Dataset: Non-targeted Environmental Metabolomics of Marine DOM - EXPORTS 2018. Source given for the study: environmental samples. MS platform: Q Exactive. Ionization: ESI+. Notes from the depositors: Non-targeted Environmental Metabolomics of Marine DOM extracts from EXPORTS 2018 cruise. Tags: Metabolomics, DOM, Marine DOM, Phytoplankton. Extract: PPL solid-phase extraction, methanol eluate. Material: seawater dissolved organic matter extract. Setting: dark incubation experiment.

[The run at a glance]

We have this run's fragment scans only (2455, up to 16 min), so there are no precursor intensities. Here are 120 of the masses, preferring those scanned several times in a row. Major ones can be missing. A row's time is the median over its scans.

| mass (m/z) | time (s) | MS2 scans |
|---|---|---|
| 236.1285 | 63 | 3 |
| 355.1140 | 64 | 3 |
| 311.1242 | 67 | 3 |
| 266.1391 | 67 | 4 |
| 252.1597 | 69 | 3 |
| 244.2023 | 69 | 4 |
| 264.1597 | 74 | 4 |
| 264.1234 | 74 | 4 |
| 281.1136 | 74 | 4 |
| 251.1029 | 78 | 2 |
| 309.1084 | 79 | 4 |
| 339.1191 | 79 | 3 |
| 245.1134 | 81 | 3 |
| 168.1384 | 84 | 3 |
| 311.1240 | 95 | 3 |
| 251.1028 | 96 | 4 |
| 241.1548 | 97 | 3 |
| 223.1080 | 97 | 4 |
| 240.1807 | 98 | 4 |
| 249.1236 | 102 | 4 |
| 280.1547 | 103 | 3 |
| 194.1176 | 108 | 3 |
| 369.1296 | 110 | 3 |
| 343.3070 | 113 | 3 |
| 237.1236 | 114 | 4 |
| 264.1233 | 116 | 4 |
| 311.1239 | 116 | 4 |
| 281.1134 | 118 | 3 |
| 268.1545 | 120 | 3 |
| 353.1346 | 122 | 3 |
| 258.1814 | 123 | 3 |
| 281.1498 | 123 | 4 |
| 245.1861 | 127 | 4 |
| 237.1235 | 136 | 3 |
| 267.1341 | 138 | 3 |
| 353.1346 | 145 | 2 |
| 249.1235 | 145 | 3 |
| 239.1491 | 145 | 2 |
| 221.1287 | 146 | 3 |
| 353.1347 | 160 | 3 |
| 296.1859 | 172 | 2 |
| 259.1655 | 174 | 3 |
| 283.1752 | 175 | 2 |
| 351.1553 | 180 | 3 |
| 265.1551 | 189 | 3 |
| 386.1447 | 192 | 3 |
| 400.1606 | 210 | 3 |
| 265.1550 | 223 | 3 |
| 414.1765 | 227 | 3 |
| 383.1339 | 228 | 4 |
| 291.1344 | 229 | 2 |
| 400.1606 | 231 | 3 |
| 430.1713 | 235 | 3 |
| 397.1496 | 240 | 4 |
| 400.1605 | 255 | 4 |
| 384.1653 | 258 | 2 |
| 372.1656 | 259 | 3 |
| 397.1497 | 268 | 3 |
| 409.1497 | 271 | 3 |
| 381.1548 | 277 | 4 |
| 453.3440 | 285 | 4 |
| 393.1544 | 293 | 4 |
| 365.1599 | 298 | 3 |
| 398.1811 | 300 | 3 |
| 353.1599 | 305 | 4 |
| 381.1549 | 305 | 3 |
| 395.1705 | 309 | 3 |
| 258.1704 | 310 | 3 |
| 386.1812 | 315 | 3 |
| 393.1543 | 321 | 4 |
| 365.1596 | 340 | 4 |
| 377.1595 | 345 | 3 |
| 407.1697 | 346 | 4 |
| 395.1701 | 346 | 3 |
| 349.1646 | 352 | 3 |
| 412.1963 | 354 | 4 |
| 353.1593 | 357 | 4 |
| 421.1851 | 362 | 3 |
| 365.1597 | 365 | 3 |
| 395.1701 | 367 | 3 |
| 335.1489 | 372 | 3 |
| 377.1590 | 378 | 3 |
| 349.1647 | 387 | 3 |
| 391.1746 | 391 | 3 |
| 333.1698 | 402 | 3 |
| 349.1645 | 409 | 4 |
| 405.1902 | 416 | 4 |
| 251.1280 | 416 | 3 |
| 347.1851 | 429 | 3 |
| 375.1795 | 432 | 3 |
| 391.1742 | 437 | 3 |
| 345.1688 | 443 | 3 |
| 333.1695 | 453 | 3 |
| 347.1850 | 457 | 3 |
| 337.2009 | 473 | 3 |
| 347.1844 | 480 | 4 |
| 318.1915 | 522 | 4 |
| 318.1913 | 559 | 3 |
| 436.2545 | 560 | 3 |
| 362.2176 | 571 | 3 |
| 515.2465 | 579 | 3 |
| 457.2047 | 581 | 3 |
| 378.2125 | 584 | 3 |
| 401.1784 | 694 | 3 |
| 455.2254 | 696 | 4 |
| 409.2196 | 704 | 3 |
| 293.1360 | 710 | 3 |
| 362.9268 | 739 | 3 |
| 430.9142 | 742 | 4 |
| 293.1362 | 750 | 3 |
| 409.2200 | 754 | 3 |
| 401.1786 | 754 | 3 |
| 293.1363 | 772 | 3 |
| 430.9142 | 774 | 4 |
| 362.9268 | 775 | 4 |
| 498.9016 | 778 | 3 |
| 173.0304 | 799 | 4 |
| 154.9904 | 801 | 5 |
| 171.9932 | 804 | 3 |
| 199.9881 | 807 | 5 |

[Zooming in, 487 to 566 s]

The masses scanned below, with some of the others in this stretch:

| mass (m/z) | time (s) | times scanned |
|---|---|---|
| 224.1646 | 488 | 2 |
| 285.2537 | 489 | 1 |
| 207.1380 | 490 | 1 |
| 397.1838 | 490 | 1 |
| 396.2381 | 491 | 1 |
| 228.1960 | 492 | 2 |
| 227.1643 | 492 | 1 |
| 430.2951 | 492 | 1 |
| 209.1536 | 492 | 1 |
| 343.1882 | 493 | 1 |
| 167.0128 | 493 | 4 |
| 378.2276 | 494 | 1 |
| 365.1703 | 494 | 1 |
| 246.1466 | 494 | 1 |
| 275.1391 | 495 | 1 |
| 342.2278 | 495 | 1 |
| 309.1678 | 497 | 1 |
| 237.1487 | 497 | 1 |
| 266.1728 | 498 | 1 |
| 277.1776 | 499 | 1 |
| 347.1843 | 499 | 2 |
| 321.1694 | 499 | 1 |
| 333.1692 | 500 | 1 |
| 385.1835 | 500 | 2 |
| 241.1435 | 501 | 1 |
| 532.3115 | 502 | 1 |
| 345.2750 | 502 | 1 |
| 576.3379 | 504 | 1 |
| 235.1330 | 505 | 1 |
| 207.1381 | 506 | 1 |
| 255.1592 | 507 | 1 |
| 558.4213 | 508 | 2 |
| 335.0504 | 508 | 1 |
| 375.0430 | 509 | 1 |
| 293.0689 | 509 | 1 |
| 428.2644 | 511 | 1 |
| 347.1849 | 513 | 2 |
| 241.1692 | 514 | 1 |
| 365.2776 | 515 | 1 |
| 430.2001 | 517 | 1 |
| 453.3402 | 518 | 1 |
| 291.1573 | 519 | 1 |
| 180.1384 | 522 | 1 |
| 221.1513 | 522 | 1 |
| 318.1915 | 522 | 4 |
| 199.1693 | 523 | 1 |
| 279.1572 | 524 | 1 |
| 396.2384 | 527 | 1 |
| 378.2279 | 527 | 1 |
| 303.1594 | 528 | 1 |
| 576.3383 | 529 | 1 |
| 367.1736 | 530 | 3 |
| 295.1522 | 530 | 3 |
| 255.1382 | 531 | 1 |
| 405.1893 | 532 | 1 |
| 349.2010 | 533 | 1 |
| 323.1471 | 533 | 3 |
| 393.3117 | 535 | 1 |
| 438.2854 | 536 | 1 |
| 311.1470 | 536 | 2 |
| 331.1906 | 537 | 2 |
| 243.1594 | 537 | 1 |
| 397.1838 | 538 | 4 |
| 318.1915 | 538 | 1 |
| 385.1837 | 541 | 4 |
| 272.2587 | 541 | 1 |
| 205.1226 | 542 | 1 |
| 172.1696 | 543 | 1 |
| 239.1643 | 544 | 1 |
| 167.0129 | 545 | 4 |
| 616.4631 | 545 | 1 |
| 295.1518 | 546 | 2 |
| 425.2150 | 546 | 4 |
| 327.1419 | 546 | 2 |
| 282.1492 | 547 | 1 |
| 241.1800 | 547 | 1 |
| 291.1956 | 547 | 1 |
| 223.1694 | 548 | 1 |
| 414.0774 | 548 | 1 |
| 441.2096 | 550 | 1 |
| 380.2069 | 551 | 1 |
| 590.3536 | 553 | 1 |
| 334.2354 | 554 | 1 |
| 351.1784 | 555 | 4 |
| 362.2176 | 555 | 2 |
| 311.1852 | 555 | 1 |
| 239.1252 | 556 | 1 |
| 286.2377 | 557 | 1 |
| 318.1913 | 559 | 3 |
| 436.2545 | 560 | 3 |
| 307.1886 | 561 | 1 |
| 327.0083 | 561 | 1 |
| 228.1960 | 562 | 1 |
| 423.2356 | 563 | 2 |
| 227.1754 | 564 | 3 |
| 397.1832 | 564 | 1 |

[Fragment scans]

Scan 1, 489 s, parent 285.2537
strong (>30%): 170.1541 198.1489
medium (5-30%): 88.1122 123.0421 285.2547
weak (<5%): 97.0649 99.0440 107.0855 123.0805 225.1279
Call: Tentatively N,N'-dipentylhexanediamide, CCCCCNC(=O)CCCCC(=O)NCCCCC (C16H32N2O2, [M+H]+). Confidence 0.55.
Candidates for C16H32N2O2 [M+H]+, with the chance of each: N,N'-dipentylhexanediamide, CCCCCNC(=O)CCCCC(=O)NCCCCC 55%; N,N'-bis(3-methylbutyl)hexanediamide, CC(C)CCNC(=O)CCCCC(=O)NCCC(C)C 6%; something else 39%
Peaks: 285.2547 precursor; 198.1489 C11H20NO2+ (C5H13N lost); 170.1541 C10H20NO+ (C6H13NO lost); 107.0855 C8H11+; 99.0440 C5H7O2+ (C11H26N2 lost); 97.0649 C6H9O+ (C10H24N2O lost); 88.1122 C5H14N+ (C11H19NO2 lost)

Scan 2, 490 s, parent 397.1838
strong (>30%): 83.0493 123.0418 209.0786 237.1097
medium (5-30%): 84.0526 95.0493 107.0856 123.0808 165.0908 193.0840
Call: C18H30NaO8+; most likely C18H30O8 as [M+Na]+. No structure assigned. Confidence 0.84.
Peaks: 237.1097 C11H18NaO4+ (C7H12O4 lost); 209.0786 C9H14NaO4+ (C9H16O4 lost); 193.0840 C9H14NaO3+; 165.0908 C10H13O2+; 123.0418 C5H8NaO2+; 107.0856 C8H11+; 95.0493 C6H7O+; 83.0493 C5H7O+

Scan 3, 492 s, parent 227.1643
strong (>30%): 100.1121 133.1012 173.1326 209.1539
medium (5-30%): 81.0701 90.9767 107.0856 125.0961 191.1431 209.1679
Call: C13H23O3+; most likely C13H22O3 as [M+H]+. No structure assigned. Confidence 0.86.
Peaks: 209.1539 C13H21O2+ (H2O lost); 191.1431 C13H19O+ (2 H2O lost); 173.1326 C13H17+ (3 H2O lost); 133.1012 C10H13+; 125.0961 C8H13O+ (C5H10O2 lost); 107.0856 C8H11+ (C5H12O3 lost); 81.0701 C6H9+ (C7H14O3 lost)

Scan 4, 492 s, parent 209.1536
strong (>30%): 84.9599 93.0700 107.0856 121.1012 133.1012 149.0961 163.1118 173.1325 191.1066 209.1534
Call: Elutes with scan 3, and the two masses fit one molecule, C13H22O3, as [M+H]+ there and [M+H-H2O]+ here. That would make the ion C13H21O2+.
Peaks: 209.1534 precursor; 173.1325 C13H17+ (2 H2O lost); 163.1118 C11H15O+ (C2H6O lost); 149.0961 C10H13O+ (C3H8O lost); 133.1012 C10H13+ (C3H8O2 lost); 121.1012 C9H13+ (C4H8O2 lost); 107.0856 C8H11+ (C5H10O2 lost); 93.0700 C7H9+ (C6H12O2 lost)

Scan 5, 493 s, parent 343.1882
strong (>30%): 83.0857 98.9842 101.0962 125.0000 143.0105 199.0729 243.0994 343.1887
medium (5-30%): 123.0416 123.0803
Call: Tentatively bis(2-butoxyethyl) 2-hydroxyethyl phosphate, CCCCOCCOP(=O)(OCCO)OCCOCCCC (C14H31O7P, [M+H]+). Confidence 0.60.
Candidates for C14H31O7P [M+H]+, with the chance of each: bis(2-butoxyethyl) 2-hydroxyethyl phosphate, CCCCOCCOP(=O)(OCCO)OCCOCCCC 60%; CCCCOCCOCCOP(=O)(O)OCCOCCCC (in silico) 5%; something else 35%
Peaks: 343.1887 precursor; 243.0994 C8H20O6P+ (C6H12O lost); 199.0729 C6H16O5P+ (C8H16O2 lost); 143.0105 C2H8O5P+; 125.0000 C2H6O4P+; 101.0962 C6H13O+; 98.9842 H4O4P+; 83.0857 C6H11+

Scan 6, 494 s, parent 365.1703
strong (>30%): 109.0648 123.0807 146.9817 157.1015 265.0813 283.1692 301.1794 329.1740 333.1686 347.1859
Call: Appears at about the same time as scan 5, and together they fit one molecule, C14H31O7P, as [M+H]+ there and [M+Na]+ here. So this ion is probably C14H31NaO7P+.
Candidates for C14H31O7P [M+Na]+, with the chance of each: bis(2-butoxyethyl) 2-hydroxyethyl phosphate, CCCCOCCOP(=O)(OCCO)OCCOCCCC 15%; something else 85%
Peaks: 265.0813 C8H19NaO6P+ (C6H12O lost); 157.1015 C12H13+; 146.9817 C2H5NaO4P+; 109.0648 C7H9O+

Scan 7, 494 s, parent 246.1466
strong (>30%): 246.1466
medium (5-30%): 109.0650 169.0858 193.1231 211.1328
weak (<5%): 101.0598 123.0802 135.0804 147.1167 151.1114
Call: Tentative composition C13H21NNaO2+. Confidence 0.75.
Peaks: 246.1466 precursor; 193.1231 C12H17O2+ (CH4NNa lost); 151.1114 C10H15O+ (C3H6NNaO lost); 147.1167 C11H15+ (C2H6NNaO2 lost); 135.0804 C9H11O+ (C4H10NNaO lost); 109.0650 C7H9O+ (C6H12NNaO lost); 101.0598 C5H9O2+ (C8H12NNa lost)

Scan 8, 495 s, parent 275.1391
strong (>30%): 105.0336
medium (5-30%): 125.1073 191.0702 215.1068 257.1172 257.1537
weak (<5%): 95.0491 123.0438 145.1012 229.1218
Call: C15H19N2O3+; most likely C15H18N2O3 as [M+H]+. No structure assigned. This ion alone may not settle the call. Confidence 0.88.
Peaks: 215.1068 C14H15O2+ (CH4N2O lost); 191.0702 C11H11O3+ (C4H8N2 lost); 145.1012 C11H13+ (C4H6N2O3 lost); 125.1073 C7H13N2+ (C8H6O3 lost); 123.0438 C7H7O2+ (C8H12N2O lost); 105.0336 C7H5O+ (C8H14N2O2 lost); 95.0491 C6H7O+ (C9H12N2O2 lost)

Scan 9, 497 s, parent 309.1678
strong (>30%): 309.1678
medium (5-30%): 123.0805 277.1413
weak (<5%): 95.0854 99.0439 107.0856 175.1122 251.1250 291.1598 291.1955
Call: Tentative composition C15H26NaO5+. This spectrum alone may not be enough to confirm it. Confidence 0.61.
Peaks: 309.1678 precursor; 277.1413 C14H22NaO4+ (CH4O lost); 251.1250 C12H20NaO4+ (C3H6O lost); 175.1122 C12H15O+; 107.0856 C8H11+; 99.0439 C5H7O2+; 95.0854 C7H11+

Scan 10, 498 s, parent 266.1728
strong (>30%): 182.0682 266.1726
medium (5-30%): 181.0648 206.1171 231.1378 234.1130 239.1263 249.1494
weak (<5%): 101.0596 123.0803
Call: Composition C13H25NNaO3+; not identified further. This ion alone may not settle the call.

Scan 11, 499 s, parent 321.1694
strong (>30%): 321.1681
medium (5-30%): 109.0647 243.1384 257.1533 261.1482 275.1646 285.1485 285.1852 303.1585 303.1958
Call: C18H25O5+; most likely C18H24O5 as [M+H]+. No structure assigned. Confidence 0.88.
Peaks: 321.1681 precursor; 303.1585 C18H23O4+ (H2O lost); 285.1485 C18H21O3+ (2 H2O lost); 275.1646 C17H23O3+ (CH2O2 lost); 261.1482 C16H21O3+ (C2H4O2 lost); 257.1533 C17H21O2+ (CH2O2 + H2O lost); 243.1384 C16H19O2+ (C2H6O3 lost); 109.0647 C7H9O+

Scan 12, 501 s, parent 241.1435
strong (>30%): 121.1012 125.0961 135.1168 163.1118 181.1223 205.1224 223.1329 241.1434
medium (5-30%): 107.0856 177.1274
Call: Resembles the [M+H]+ spectrum of 12-hydroxyjasmonic acid (O=C(O)CC1CCC(=O)C1CC=CCCO, m/z 227.1278); the precursor differs by +CH2. Formula C13H20O4, [M+H]+. The scaffold is a hypothesis.
Peaks: 241.1434 precursor; 223.1329 C13H19O3+ (H2O lost); 205.1224 C13H17O2+ (2 H2O lost); 181.1223 C11H17O2+ (C2H4O2 lost); 177.1274 C12H17O+ (CH2O2 + H2O lost); 163.1118 C11H15O+ (C2H6O3 lost); 135.1168 C10H15+ (C3H6O4 lost); 121.1012 C9H13+ (C4H8O4 lost); 107.0856 C8H11+ (C5H10O4 lost)

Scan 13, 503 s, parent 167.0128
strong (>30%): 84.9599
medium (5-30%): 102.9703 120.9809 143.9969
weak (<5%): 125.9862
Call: Reads as inorganic or metal-containing ion. Confidence 0.80.

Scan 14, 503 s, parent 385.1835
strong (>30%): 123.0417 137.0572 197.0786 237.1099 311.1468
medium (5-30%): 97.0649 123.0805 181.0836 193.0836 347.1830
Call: Tentative composition C17H30NaO8+. Confidence 0.62.
Peaks: 311.1468 C14H24NaO6+ (C3H6O2 lost); 237.1099 C11H18NaO4+ (C6H12O4 lost); 197.0786 C8H14NaO4+ (C9H16O4 lost); 193.0836 C9H14NaO3+ (C8H16O5 lost); 181.0836 C8H14NaO3+; 137.0572 C6H10NaO2+; 123.0417 C5H8NaO2+; 97.0649 C6H9O+

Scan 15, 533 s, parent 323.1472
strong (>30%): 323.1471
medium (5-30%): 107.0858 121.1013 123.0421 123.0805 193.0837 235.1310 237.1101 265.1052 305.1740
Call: Tentative composition C15H24NaO6+. Confidence 0.68.
Peaks: 323.1471 precursor; 265.1052 C12H18NaO5+ (C3H6O lost); 237.1101 C11H18NaO4+ (C4H6O2 lost); 235.1310 C12H20NaO3+ (C3H4O3 lost); 193.0837 C9H14NaO3+ (C6H10O3 lost); 123.0421 C5H8NaO2+; 121.1013 C9H13+; 107.0858 C8H11+

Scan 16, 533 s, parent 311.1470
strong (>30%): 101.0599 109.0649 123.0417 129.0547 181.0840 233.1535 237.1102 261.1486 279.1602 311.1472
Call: C14H24NaO6+; most likely C14H24O6 as [M+Na]+. No structure assigned. Confidence 0.87.
Peaks: 311.1472 precursor; 237.1102 C11H18NaO4+ (C3H6O2 lost); 181.0840 C8H14NaO3+ (C6H10O3 lost); 129.0547 C6H9O3+ (C8H15NaO3 lost); 123.0417 C5H8NaO2+ (C9H16O4 lost); 109.0649 C7H9O+; 101.0599 C5H9O2+

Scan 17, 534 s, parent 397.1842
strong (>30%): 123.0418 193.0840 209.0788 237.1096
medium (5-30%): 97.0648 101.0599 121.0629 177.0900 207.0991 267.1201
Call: C18H30NaO8+; most likely C18H30O8 as [M+Na]+. No structure assigned. Confidence 0.87.
Peaks: 267.1201 C12H20NaO5+ (C6H10O3 lost); 237.1096 C11H18NaO4+ (C7H12O4 lost); 209.0788 C9H14NaO4+ (C9H16O4 lost); 207.0991 C10H16NaO3+ (C8H14O5 lost); 193.0840 C9H14NaO3+; 123.0418 C5H8NaO2+; 121.0629 C6H10NaO+; 101.0599 C5H9O2+; 97.0648 C6H9O+

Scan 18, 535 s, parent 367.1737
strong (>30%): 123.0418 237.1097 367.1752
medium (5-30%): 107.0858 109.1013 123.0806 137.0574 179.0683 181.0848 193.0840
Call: By mass alone: 109.1013 C8H13+, 107.0858 C8H11+.

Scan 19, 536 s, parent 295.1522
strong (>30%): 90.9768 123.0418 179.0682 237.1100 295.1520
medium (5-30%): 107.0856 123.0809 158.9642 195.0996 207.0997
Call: Tentative composition C14H24NaO5+. Confidence 0.58.
Peaks: 295.1520 precursor; 237.1100 C11H18NaO4+ (C3H6O lost); 207.0997 C10H16NaO3+ (C4H8O2 lost); 195.0996 C9H16NaO3+ (C5H8O2 lost); 179.0682 C8H12NaO3+ (C6H12O2 lost); 123.0418 C5H8NaO2+ (C9H16O3 lost); 107.0856 C8H11+ (C6H13NaO5 lost)

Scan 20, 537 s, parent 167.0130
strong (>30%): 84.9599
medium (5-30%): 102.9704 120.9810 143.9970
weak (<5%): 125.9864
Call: Reads as inorganic or metal-containing ion. Confidence 0.80.

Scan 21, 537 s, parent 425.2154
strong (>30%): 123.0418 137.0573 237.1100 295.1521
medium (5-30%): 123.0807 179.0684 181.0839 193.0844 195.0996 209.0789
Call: Tentative formulas, best first: C20H34NaO8+ 0.12.

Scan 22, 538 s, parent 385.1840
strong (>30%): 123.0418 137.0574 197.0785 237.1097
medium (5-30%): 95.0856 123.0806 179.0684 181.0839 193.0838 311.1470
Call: Tentative composition C17H30NaO8+. Confidence 0.62.
Peaks: 311.1470 C14H24NaO6+ (C3H6O2 lost); 237.1097 C11H18NaO4+ (C6H12O4 lost); 197.0785 C8H14NaO4+ (C9H16O4 lost); 193.0838 C9H14NaO3+ (C8H16O5 lost); 181.0839 C8H14NaO3+; 179.0684 C8H12NaO3+; 137.0574 C6H10NaO2+; 123.0418 C5H8NaO2+; 95.0856 C7H11+

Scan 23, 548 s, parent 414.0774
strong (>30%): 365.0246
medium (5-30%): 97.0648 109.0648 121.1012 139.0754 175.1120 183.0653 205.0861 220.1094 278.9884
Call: Tentative formulas, best first: C18H21ClNO6S+ 0.10. By mass alone: 121.1012 C9H13+, 109.0648 C7H9O+, 97.0648 C6H9O+.

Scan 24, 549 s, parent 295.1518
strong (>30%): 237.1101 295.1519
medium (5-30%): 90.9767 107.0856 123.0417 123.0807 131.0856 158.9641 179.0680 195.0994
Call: Tentative composition C14H24NaO5+. Confidence 0.54.
Peaks: 295.1519 precursor; 237.1101 C11H18NaO4+ (C3H6O lost); 195.0994 C9H16NaO3+ (C5H8O2 lost); 179.0680 C8H12NaO3+ (C6H12O2 lost); 131.0856 C10H11+; 123.0417 C5H8NaO2+ (C9H16O3 lost); 107.0856 C8H11+ (C6H13NaO5 lost)

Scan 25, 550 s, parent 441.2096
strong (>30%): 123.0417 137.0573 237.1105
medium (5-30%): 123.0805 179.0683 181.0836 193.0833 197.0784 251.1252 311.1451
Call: C20H34NaO9+; most likely C20H34O9 as [M+Na]+. No structure assigned. Confidence 0.84.
Peaks: 251.1252 C12H20NaO4+ (C8H14O5 lost); 237.1105 C11H18NaO4+; 197.0784 C8H14NaO4+; 193.0833 C9H14NaO3+; 181.0836 C8H14NaO3+; 179.0683 C8H12NaO3+; 137.0573 C6H10NaO2+; 123.0417 C5H8NaO2+

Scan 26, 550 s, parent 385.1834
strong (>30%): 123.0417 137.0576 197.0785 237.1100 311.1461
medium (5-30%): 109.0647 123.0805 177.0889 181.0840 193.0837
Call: Tentative composition C17H30NaO8+. Confidence 0.62.
Peaks: 311.1461 C14H24NaO6+ (C3H6O2 lost); 237.1100 C11H18NaO4+ (C6H12O4 lost); 197.0785 C8H14NaO4+ (C9H16O4 lost); 193.0837 C9H14NaO3+ (C8H16O5 lost); 181.0840 C8H14NaO3+; 177.0889 C9H14NaO2+; 137.0576 C6H10NaO2+; 123.0417 C5H8NaO2+; 109.0647 C7H9O+

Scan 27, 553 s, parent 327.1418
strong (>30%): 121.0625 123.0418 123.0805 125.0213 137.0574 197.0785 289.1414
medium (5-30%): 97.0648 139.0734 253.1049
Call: Tentative composition C14H24NaO7+. Confidence 0.62.
Peaks: 253.1049 C11H18NaO5+ (C3H6O2 lost); 197.0785 C8H14NaO4+ (C6H10O3 lost); 139.0734 C6H12NaO2+ (C8H12O5 lost); 137.0574 C6H10NaO2+ (C8H14O5 lost); 125.0213 C4H6NaO3+; 123.0418 C5H8NaO2+; 121.0625 C6H10NaO+; 97.0648 C6H9O+

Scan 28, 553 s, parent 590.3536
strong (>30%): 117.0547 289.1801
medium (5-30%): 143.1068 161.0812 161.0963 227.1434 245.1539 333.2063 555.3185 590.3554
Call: C29H52NO11+; most likely C29H48O11 as [M+NH4]+. No structure assigned. Confidence 0.87.
Peaks: 590.3554 precursor; 555.3185 C29H47O10+ (H2O + NH3 lost); 289.1801 C18H25O3+; 245.1539 C16H21O2+; 227.1434 C16H19O+; 161.0963 C11H13O+; 161.0812 C7H13O4+; 143.1068 C8H15O2+; 117.0547 C5H9O3+

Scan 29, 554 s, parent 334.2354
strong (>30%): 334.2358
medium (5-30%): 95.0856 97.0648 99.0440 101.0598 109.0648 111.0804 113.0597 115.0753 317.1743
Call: By mass alone: 115.0753 C6H11O2+, 113.0597 C6H9O2+, 111.0804 C7H11O+, 109.0648 C7H9O+, 101.0598 C5H9O2+, 99.0440 C5H7O2+, 97.0648 C6H9O+, 95.0856 C7H11+.

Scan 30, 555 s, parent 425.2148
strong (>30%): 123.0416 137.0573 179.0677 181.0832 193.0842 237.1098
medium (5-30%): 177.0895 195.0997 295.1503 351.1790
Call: Unassigned.

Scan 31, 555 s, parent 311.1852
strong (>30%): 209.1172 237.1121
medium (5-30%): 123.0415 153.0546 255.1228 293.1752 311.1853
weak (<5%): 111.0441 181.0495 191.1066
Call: C17H27O5+; most likely C17H26O5 as [M+H]+. No structure assigned. Confidence 0.83.
Peaks: 311.1853 precursor; 293.1752 C17H25O4+ (H2O lost); 255.1228 C13H19O5+ (C4H8 lost); 237.1121 C13H17O4+ (C4H10O lost); 209.1172 C12H17O3+ (C5H10O2 lost); 191.1066 C12H15O2+ (C5H12O3 lost); 181.0495 C9H9O4+ (C8H18O lost); 153.0546 C8H9O3+ (C9H18O2 lost); 111.0441 C6H7O2+

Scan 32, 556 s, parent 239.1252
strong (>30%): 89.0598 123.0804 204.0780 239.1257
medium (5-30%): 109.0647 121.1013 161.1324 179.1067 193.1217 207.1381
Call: C11H20NaO4+; most likely C11H20O4 as [M+Na]+. No structure assigned. This scan alone may not settle the call. Confidence 0.84.
Peaks: 239.1257 precursor; 179.1067 C11H15O2+; 121.1013 C9H13+; 109.0647 C7H9O+; 89.0598 C4H9O2+ (C7H11NaO2 lost)

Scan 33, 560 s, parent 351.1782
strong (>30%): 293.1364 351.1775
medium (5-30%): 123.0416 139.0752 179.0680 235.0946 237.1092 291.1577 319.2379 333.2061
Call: Tentative composition C17H28NaO6+. Confidence 0.56.
Peaks: 351.1775 precursor; 293.1364 C14H22NaO5+ (C3H6O lost); 291.1577 C15H24NaO4+ (C2H4O2 lost); 237.1092 C11H18NaO4+ (C6H10O2 lost); 235.0946 C11H16NaO4+ (C6H12O2 lost); 179.0680 C8H12NaO3+ (C9H16O3 lost); 139.0752 C8H11O2+; 123.0416 C5H8NaO2+

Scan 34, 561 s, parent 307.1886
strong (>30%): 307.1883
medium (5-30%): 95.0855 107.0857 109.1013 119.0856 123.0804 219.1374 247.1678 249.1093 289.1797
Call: Tentative composition C16H28NaO4+. This spectrum alone may not be enough to confirm it. Confidence 0.53.
Peaks: 307.1883 precursor; 249.1093 C12H18NaO4+ (C4H10 lost); 247.1678 C14H24NaO2+ (C2H4O2 lost); 219.1374 C14H19O2+; 119.0856 C9H11+; 109.1013 C8H13+ (C8H15NaO4 lost); 107.0857 C8H11+; 95.0855 C7H11+

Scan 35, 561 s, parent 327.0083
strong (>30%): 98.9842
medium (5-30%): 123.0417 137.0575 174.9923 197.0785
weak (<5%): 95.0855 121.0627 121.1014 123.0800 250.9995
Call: Tentative composition C9H19Cl3O4P+. Confidence 0.80.
Candidates for C9H18Cl3O4P [M+H]+, with the chance of each: Tris(2-chloropropyl) phosphate, CC(Cl)COP(=O)(OCC(C)Cl)OCC(C)Cl 36%; Tris(1-chloro-2-propyl)phosphate, CC(CCl)OP(=O)(OC(C)CCl)OC(C)CCl 17%; bis(1-chloropropan-2-yl) 2-chloropropyl phosphate, CC(Cl)COP(=O)(OC(C)CCl)OC(C)CCl 6%; 1-chloropropan-2-yl bis(2-chloropropyl) phosphate, CC(Cl)COP(=O)(OCC(C)Cl)OC(C)CCl 4%; Tris(3-chloropropyl) phosphate, O=P(OCCCCl)(OCCCCl)OCCCCl 4%; something else 33%

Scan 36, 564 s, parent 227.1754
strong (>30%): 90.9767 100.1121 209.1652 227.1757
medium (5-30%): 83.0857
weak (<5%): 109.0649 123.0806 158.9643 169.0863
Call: C12H23N2O2+; most likely C12H22N2O2 as [M+H]+. No structure assigned. Confidence 0.85.
Candidates for C12H22N2O2 [M+H]+, with the chance of each: 1,8-diazacyclotetradecane-2,7-dione, O=C1CCCCC(=O)NCCCCCCN1 49%; something else 51%
Peaks: 227.1757 precursor; 209.1652 C12H21N2O+ (H2O lost); 100.1121 C6H14N+ (C6H9NO2 lost); 83.0857 C6H11+ (C6H12N2O2 lost)

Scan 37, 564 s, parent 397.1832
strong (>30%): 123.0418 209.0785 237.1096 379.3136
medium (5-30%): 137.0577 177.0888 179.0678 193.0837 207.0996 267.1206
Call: C18H30NaO8+; most likely C18H30O8 as [M+Na]+. No structure assigned. Confidence 0.88.
Peaks: 267.1206 C12H20NaO5+ (C6H10O3 lost); 237.1096 C11H18NaO4+ (C7H12O4 lost); 209.0785 C9H14NaO4+ (C9H16O4 lost); 207.0996 C10H16NaO3+ (C8H14O5 lost); 193.0837 C9H14NaO3+; 179.0678 C8H12NaO3+; 177.0888 C9H14NaO2+; 137.0577 C6H10NaO2+; 123.0418 C5H8NaO2+

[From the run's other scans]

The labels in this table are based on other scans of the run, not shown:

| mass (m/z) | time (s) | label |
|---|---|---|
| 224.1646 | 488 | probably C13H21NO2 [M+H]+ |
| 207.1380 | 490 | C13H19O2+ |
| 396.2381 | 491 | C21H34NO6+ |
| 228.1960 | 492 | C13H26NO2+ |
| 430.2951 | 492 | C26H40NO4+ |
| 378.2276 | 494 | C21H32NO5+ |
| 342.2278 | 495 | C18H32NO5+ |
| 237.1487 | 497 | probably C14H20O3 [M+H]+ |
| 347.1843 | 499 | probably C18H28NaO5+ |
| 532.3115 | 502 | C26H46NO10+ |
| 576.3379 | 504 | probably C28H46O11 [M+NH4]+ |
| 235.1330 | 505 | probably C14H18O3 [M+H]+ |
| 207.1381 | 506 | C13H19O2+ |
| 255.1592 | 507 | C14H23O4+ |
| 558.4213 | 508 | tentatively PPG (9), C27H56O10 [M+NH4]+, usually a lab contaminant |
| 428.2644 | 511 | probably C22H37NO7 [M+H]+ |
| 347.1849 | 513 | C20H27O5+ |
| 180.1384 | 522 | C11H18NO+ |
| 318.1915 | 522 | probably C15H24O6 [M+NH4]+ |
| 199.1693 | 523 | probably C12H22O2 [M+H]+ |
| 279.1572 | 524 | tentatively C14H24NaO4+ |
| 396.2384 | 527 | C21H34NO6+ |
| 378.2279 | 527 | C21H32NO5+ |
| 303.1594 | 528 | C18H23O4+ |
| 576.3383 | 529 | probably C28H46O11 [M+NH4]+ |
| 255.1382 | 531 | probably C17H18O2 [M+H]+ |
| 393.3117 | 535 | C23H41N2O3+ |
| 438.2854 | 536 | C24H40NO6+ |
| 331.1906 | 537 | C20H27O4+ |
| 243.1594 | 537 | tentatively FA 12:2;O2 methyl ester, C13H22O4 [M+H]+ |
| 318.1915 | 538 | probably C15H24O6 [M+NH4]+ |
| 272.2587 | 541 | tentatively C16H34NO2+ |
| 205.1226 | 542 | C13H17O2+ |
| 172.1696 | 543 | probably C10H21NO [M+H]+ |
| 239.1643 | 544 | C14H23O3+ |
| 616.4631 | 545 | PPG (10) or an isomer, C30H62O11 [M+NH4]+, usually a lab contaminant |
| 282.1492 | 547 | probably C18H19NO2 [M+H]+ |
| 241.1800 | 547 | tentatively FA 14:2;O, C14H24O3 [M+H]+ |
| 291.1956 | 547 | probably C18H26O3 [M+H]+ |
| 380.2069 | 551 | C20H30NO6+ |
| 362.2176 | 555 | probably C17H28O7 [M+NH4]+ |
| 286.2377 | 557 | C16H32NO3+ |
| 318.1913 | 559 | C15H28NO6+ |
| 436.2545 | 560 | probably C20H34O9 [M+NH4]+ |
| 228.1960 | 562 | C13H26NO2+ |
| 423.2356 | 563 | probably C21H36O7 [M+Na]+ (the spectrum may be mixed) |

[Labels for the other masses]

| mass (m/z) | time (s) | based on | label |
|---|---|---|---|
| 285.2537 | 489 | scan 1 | tentatively N,N'-dipentylhexanediamide, C16H32N2O2 [M+H]+, usually a lab contaminant |
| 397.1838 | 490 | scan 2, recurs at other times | probably C18H30O8 [M+Na]+ (perhaps background, or a peak's tail) |
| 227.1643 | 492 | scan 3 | probably C13H22O3 [M+H]+ |
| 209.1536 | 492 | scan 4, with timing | probably [M+H-H2O]+ of the molecule that gives 227.1643 (C13H22O3) |
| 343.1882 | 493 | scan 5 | tentatively bis(2-butoxyethyl) 2-hydroxyethyl phosphate, C14H31O7P [M+H]+, usually a lab contaminant |
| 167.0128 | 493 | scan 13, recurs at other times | probably an inorganic or metal-containing ion (perhaps background, or a peak's tail) |
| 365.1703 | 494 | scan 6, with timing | probably [M+Na]+ of the molecule that gives 343.1882 (tentatively bis(2-butoxyethyl) 2-hydroxyethyl phosphate), usually a lab contaminant |
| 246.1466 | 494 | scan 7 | tentatively C13H21NNaO2+ |
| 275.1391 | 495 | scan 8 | probably C15H18N2O3 [M+H]+ |
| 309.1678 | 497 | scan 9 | tentatively C15H26NaO5+ |
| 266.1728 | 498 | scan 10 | probably C13H25NNaO3+ |
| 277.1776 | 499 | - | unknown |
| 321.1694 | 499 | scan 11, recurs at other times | probably C18H24O5 [M+H]+ (perhaps background, or a peak's tail) |
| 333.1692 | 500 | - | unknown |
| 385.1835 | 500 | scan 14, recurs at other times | tentatively C17H30NaO8+ (perhaps background, or a peak's tail) |
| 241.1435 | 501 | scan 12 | probably C13H20O4 [M+H]+ |
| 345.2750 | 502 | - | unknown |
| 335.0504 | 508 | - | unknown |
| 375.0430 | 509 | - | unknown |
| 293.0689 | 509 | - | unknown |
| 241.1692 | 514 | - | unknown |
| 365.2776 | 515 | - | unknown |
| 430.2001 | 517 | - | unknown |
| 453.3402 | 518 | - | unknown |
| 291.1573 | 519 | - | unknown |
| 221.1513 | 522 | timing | probably [M+Na]+ of the molecule that gives 199.1693 (C12H22O2) |
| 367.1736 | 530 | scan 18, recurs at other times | unknown (perhaps background, or a peak's tail) |
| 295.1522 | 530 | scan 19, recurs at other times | tentatively C14H24NaO5+ (perhaps background, or a peak's tail) |
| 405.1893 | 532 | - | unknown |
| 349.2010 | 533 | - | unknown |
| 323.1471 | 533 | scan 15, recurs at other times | tentatively C15H24NaO6+ (perhaps background, or a peak's tail) |
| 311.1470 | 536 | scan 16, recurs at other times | probably C14H24O6 [M+Na]+ (perhaps background, or a peak's tail) |
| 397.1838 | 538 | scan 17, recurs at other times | probably C18H30O8 [M+Na]+ (perhaps background, or a peak's tail) |
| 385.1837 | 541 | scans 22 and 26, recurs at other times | tentatively C17H30NaO8+ (perhaps background, or a peak's tail) |
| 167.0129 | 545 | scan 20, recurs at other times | probably an inorganic or metal-containing ion (perhaps background, or a peak's tail) |
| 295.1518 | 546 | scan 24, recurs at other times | tentatively C14H24NaO5+ (perhaps background, or a peak's tail) |
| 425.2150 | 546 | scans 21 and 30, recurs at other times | unknown (perhaps background, or a peak's tail) |
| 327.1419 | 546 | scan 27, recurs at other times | tentatively C14H24NaO7+ (perhaps background, or a peak's tail) |
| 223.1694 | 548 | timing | probably [M+H-H2O]+ of the molecule that gives 241.1800 (tentatively FA 14:2;O) |
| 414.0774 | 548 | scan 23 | unknown |
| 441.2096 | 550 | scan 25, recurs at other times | probably C20H34O9 [M+Na]+ (perhaps background, or a peak's tail) |
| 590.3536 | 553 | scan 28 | probably C29H48O11 [M+NH4]+ |
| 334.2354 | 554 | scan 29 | unknown |
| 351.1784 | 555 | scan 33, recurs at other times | tentatively C17H28NaO6+ (perhaps background, or a peak's tail) |
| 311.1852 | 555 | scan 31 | probably C17H26O5 [M+H]+ |
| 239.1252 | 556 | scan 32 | probably C11H20O4 [M+Na]+ |
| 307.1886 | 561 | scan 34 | tentatively C16H28NaO4+ |
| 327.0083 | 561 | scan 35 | tentatively C9H19Cl3O4P+ |
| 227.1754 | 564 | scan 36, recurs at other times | probably C12H22N2O2 [M+H]+ (perhaps background, or a peak's tail) |
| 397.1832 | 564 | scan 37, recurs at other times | probably C18H30O8 [M+Na]+ (perhaps background, or a peak's tail) |

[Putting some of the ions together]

- At 492 s, 2 masses probably come from one molecule, C13H22O3: 227.1643 [M+H]+ and 209.1536 [M+H-H2O]+.
- At 493 s, 2 masses probably come from one molecule, tentatively bis(2-butoxyethyl) 2-hydroxyethyl phosphate (C14H31O7P), usually a lab contaminant: 343.1882 [M+H]+ and 365.1703 [M+Na]+.
- At 523 s, 2 masses probably come from one molecule, C12H22O2: 199.1693 [M+H]+ and 221.1513 [M+Na]+.
- At 547 s, 2 masses probably come from one molecule, tentatively FA 14:2;O (C14H24O3): 241.1800 [M+H]+ and 223.1694 [M+H-H2O]+.